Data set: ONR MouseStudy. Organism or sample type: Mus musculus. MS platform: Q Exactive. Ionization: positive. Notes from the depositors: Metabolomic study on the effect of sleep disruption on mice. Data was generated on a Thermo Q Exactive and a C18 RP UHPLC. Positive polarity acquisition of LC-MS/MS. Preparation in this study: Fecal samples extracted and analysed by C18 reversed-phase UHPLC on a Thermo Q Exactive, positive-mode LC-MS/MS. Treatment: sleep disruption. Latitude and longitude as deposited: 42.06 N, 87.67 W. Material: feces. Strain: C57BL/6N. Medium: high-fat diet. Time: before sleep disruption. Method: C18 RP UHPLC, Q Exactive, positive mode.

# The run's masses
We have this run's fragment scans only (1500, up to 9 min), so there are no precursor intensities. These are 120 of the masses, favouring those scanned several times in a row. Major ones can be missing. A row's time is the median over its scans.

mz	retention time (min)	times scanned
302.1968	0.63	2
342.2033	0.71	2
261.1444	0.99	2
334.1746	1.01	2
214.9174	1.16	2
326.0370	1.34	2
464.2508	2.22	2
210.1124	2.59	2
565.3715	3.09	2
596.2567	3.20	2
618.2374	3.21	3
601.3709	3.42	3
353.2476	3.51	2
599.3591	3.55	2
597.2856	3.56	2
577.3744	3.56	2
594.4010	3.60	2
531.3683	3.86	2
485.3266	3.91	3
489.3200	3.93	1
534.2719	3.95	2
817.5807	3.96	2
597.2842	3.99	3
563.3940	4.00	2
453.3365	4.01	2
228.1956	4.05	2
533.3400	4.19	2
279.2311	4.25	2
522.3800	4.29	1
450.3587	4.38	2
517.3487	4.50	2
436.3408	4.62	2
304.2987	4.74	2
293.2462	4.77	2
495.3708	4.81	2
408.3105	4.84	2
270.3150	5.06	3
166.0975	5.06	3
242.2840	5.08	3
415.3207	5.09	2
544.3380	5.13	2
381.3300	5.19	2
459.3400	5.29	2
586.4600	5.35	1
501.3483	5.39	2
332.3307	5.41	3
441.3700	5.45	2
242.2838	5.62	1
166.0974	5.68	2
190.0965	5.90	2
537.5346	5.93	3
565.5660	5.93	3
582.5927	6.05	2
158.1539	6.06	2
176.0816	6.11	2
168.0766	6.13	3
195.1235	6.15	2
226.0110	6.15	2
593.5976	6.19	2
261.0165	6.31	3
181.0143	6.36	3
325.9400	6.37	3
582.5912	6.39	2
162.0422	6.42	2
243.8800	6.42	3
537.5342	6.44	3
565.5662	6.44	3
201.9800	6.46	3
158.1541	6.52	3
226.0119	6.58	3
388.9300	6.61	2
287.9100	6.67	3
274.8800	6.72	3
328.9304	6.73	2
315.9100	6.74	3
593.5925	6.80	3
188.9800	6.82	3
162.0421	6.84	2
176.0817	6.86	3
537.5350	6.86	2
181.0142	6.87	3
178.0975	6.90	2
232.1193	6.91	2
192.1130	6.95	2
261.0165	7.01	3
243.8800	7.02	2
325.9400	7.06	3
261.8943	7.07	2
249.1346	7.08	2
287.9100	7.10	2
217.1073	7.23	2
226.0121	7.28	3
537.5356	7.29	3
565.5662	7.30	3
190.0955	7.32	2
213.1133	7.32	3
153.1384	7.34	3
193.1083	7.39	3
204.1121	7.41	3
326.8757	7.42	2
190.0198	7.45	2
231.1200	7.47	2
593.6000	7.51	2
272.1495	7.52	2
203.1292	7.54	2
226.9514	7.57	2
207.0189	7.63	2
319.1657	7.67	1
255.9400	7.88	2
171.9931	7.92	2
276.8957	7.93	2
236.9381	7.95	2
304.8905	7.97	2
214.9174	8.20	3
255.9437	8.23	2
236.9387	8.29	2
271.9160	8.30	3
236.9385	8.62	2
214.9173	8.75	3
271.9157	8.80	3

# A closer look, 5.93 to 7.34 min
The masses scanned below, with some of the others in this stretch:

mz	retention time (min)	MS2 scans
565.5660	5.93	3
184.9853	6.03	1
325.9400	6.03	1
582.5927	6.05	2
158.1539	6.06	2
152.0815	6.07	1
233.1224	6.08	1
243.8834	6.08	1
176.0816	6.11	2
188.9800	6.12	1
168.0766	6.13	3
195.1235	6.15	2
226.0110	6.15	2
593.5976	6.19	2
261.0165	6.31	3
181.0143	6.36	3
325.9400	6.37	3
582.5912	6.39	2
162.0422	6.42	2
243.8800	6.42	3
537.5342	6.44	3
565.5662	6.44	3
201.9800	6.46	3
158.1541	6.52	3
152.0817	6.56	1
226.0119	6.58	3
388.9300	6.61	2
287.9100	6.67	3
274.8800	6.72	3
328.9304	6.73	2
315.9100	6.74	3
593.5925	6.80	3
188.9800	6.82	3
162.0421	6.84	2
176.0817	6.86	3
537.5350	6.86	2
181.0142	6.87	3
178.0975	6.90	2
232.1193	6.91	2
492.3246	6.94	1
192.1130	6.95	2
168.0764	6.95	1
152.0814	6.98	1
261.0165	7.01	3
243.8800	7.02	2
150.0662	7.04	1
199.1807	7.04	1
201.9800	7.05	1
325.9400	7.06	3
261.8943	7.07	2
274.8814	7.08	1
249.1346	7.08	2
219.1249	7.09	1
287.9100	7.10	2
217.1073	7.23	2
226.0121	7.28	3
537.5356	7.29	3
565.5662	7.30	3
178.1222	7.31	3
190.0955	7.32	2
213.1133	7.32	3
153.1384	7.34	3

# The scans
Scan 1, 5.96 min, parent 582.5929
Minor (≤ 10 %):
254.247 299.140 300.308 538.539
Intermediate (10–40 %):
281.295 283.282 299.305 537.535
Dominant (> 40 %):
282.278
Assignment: Likely N-[2-(hexadecanoylamino)ethyl]octadecanamide, CCCCCCCCCCCCCCCCCC(=O)NCCNC(=O)CCCCCCCCCCCCCCC or a close isomer (C36H72N2O2, [M+NH4]+). Estimated probability 0.72.
Fragment ions: 281.295 = C18H37N2+; 282.278 = C18H36NO+; 299.305 = C18H39N2O+; 537.535 = C34H69N2O2+

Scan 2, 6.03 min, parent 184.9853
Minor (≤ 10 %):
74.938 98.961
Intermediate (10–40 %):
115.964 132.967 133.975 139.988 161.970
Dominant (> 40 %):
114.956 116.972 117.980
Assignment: Reads as inorganic or metal-containing ion. Estimated probability 0.80.

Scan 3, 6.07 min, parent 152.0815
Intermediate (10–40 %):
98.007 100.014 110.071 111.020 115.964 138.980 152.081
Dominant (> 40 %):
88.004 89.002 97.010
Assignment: Ion formula probably C7H10N3O+. Much of the strong signal is not assigned to this ion.

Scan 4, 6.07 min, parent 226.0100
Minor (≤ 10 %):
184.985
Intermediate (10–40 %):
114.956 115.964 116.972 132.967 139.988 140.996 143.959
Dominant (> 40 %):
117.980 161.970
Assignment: Reads as inorganic or metal-containing ion. Estimated probability 0.80.

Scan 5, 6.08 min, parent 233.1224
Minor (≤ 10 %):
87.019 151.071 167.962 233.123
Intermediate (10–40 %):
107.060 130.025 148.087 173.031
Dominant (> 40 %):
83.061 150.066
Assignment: Likely formula C11H13N5O ([M+H]+, ion C11H14N5O+). What was isolated is the M+1 isotope of that ion. Estimated probability 0.78.

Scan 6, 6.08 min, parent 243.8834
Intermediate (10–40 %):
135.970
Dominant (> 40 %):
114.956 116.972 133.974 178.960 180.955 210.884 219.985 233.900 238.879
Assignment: Reads as inorganic or metal-containing ion. Estimated probability 0.80.

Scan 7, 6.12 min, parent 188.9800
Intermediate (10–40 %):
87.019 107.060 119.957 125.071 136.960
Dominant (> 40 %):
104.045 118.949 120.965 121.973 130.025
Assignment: Reads as inorganic or metal-containing ion. This scan alone may not settle the call. Estimated probability 0.78.

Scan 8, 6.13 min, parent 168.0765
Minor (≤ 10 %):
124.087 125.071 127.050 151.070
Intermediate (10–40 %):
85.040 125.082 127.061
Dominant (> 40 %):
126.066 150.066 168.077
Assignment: Likely formula C7H9N3O2 ([M+H]+, ion C7H10N3O2+). Estimated probability 0.86.
Fragment ions: 85.040 = C3H5N2O+; 124.087 = C6H10N3+; 125.071 = C6H9N2O+; 126.066 = C5H8N3O+; 127.050 = C5H7N2O2+; 150.066 = C7H8N3O+; 168.077 = precursor

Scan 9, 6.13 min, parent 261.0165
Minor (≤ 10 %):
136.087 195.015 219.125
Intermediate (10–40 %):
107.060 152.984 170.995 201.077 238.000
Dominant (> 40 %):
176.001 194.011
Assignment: Formula candidates: C8H9N2O6S+ 0.40. Fragments with one fitting formula: 107.060 C6H7N2+.

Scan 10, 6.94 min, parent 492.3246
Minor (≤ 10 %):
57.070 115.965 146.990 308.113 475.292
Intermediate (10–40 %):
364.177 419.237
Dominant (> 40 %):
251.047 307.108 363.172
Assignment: [M+NH4]+ of C28H43O4P; best candidate, uncertain: bis(2,4-ditert-butylphenyl) hydrogen phosphate, CC(C)(C)c1ccc(OP(=O)(O)Oc2ccc(C(C)(C)C)cc2C(C)(C)C)c(C(C)(C)C)c1. Estimated probability 0.64.
Fragment ions: 57.070 = C4H9+; 251.047 = C12H12O4P+; 307.108 = C16H20O4P+; 363.172 = C20H28O4P+; 419.237 = C24H36O4P+
Chance of each structure for C28H43O4P [M+NH4]+: 64% bis(2,4-ditert-butylphenyl) hydrogen phosphate, CC(C)(C)c1ccc(OP(=O)(O)Oc2ccc(C(C)(C)C)cc2C(C)(C)C)c(C(C)(C)C)c1; 4% bis(2,6-ditert-butylphenyl) hydrogen phosphate, CC(C)(C)c1cccc(C(C)(C)C)c1OP(=O)(O)Oc1c(C(C)(C)C)cccc1C(C)(C)C; 3% bis(3,5-ditert-butylphenyl) hydrogen phosphate, CC(C)(C)c1cc(OP(=O)(O)Oc2cc(C(C)(C)C)cc(C(C)(C)C)c2)cc(C(C)(C)C)c1; 29% not listed

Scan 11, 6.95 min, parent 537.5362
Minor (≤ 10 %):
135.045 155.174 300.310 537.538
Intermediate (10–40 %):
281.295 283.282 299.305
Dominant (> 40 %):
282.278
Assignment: [M+H]+ of C34H68N2O2; a weak lead is N-[2-(hexadecanoylamino)ethyl]hexadecanamide, CCCCCCCCCCCCCCCC(=O)NCCNC(=O)CCCCCCCCCCCCCCC or something close to it. Estimated probability 0.68. Class: Fatty Acyls.
Fragment ions: 281.295 = C18H37N2+; 282.278 = C18H36NO+; 299.305 = C18H39N2O+; 537.538 = precursor

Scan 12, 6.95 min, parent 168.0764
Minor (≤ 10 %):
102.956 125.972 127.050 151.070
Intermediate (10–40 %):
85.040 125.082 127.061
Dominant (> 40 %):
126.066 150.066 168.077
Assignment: Likely formula C7H9N3O2 ([M+H]+, ion C7H10N3O2+). Estimated probability 0.86.
Fragment ions: 85.040 = C3H5N2O+; 126.066 = C5H8N3O+; 127.050 = C5H7N2O2+; 150.066 = C7H8N3O+; 168.077 = precursor

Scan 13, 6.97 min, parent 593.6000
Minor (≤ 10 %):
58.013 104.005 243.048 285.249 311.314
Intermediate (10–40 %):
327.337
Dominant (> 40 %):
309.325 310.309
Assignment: Likely CCCCCCCCCCCCCCCCCC(=O)NCCNC(=O)CCCCCCCCCCCCCCCCC or a close isomer (C38H76N2O2, [M+H]+). Estimated probability 0.75.
Fragment ions: 309.325 = C20H41N2+; 310.309 = C20H40NO+; 327.337 = C20H43N2O+

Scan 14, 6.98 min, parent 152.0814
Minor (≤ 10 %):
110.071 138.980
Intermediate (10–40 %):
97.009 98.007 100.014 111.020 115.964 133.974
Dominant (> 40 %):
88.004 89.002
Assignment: Ion formula probably C7H10N3O+. This spectrum alone may not be enough to confirm it. Much of the strong signal is not assigned to this ion.

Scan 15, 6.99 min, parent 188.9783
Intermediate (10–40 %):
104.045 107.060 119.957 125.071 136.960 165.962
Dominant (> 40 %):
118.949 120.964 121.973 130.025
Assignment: Reads as inorganic or metal-containing ion. This scan alone may not settle the call. Estimated probability 0.78.

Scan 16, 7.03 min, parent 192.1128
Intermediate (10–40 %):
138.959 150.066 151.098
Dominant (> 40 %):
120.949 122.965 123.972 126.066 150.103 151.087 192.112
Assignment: Ion formula probably C10H14N3O+. This spectrum alone may not be enough to confirm it.

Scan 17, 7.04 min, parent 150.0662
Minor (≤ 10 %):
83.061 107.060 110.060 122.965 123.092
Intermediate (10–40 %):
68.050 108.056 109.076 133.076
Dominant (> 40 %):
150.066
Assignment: Ion formula probably C7H8N3O+. Estimated probability 0.78.
Fragment ions: 68.050 = C4H6N+; 83.061 = C4H7N2+; 107.060 = C6H7N2+; 108.056 = C5H6N3+; 110.060 = C6H8NO+; 150.066 = precursor

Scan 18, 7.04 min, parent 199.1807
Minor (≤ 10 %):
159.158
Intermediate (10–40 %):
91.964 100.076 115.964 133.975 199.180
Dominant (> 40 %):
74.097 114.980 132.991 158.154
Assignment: Ion formula probably C11H23N2O+.

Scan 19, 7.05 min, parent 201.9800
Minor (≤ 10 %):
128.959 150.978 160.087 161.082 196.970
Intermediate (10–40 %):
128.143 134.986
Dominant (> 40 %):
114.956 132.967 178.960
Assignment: Reads as inorganic or metal-containing ion. Estimated probability 0.80.

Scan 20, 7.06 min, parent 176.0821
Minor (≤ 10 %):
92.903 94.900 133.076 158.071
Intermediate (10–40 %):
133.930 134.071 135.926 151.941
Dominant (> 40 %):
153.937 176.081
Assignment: Ion formula probably C9H10N3O+.

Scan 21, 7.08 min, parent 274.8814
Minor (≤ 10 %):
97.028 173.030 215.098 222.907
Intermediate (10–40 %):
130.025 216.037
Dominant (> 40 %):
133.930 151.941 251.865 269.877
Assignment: Reads as inorganic or metal-containing ion. Estimated probability 0.80.

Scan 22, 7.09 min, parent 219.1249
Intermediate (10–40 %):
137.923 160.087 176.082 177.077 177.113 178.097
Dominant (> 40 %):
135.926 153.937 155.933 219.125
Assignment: Ion formula probably C11H15N4O+. Another ion of the same compound would help confirm this. Estimated probability 0.63.
Fragment ions: 160.087 = C9H10N3+; 176.082 = C9H10N3O+; 177.077 = C8H9N4O+; 178.097 = C9H12N3O+; 219.125 = precursor

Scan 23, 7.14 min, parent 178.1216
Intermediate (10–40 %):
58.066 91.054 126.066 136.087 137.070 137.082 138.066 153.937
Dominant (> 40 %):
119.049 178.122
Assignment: Composition C11H16NO+; not identified further. This scan alone may not settle the call.

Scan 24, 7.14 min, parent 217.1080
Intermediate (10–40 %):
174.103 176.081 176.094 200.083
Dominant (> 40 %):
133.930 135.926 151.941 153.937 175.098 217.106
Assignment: Neutral losses: NH3 to 200.083, C2H2O to 175.098, HNCO to 174.103.

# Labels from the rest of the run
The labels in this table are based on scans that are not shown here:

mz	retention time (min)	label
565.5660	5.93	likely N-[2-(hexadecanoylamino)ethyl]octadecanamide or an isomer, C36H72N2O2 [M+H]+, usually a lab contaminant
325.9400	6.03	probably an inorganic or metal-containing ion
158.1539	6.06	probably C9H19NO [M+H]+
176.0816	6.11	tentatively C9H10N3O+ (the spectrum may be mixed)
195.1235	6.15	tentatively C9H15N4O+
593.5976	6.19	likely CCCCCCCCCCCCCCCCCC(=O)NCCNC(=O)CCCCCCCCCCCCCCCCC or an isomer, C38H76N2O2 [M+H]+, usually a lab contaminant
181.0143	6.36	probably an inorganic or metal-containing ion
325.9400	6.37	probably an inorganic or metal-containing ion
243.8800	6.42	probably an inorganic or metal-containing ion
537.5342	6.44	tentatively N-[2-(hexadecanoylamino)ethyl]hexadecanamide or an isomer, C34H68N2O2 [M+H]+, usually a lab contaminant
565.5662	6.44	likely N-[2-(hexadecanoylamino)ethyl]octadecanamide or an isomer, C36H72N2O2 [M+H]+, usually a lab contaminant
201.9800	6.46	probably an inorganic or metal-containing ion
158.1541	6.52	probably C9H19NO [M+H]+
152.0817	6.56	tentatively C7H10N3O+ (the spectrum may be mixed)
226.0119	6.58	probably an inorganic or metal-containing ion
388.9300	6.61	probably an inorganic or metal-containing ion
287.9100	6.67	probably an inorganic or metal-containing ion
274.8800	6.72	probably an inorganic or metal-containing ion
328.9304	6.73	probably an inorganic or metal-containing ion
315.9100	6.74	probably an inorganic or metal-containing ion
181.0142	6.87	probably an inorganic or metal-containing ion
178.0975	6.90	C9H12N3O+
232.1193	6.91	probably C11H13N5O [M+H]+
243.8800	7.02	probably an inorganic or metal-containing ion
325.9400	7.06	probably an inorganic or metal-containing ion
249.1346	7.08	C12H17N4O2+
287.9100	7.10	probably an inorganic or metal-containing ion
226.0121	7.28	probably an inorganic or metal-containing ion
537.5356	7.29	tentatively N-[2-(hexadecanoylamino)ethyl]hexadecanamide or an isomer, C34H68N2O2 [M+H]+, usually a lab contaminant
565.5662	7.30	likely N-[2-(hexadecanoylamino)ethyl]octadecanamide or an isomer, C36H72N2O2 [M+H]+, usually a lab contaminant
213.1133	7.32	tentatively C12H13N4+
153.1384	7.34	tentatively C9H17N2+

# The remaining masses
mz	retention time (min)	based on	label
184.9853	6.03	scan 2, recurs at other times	probably an inorganic or metal-containing ion (perhaps background, or a peak's tail)
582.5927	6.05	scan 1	likely N-[2-(hexadecanoylamino)ethyl]octadecanamide or an isomer, C36H72N2O2 [M+NH4]+, usually a lab contaminant
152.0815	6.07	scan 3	tentatively C7H10N3O+ (the spectrum may be mixed)
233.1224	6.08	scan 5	perhaps an isotope peak of C11H14N5O+
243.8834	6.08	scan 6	probably an inorganic or metal-containing ion
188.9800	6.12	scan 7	probably an inorganic or metal-containing ion
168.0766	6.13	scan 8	probably C7H9N3O2 [M+H]+
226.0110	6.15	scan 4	probably an inorganic or metal-containing ion
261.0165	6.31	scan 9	unassigned
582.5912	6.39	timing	probably [M+NH4]+ of the molecule that gives 565.5662 (likely N-[2-(hexadecanoylamino)ethyl]octadecanamide or an isomer), usually a lab contaminant
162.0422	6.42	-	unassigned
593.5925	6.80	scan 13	likely CCCCCCCCCCCCCCCCCC(=O)NCCNC(=O)CCCCCCCCCCCCCCCCC or an isomer, C38H76N2O2 [M+H]+, usually a lab contaminant
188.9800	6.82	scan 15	probably an inorganic or metal-containing ion
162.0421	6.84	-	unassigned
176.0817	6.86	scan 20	tentatively C9H10N3O+
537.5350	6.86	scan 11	tentatively N-[2-(hexadecanoylamino)ethyl]hexadecanamide or an isomer, C34H68N2O2 [M+H]+, usually a lab contaminant
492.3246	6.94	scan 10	tentatively bis(2,4-ditert-butylphenyl) hydrogen phosphate, C28H43O4P [M+NH4]+, usually a lab contaminant
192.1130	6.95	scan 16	tentatively C10H14N3O+
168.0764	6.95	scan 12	probably C7H9N3O2 [M+H]+
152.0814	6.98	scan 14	tentatively C7H10N3O+ (the spectrum may be mixed)
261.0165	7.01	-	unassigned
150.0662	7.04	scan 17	tentatively C7H8N3O+
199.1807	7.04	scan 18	tentatively C11H23N2O+
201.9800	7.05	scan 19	probably an inorganic or metal-containing ion
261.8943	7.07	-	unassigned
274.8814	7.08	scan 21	probably an inorganic or metal-containing ion
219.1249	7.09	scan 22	tentatively C11H15N4O+
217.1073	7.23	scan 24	unassigned
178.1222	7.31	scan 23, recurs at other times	probably C11H16NO+ (perhaps background, or a peak's tail)
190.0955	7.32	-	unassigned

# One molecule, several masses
- At 6.44 min, 2 masses probably come from one molecule, likely N-[2-(hexadecanoylamino)ethyl]octadecanamide or an isomer (C36H72N2O2), usually a lab contaminant: 565.5662 [M+H]+ and 582.5912 [M+NH4]+.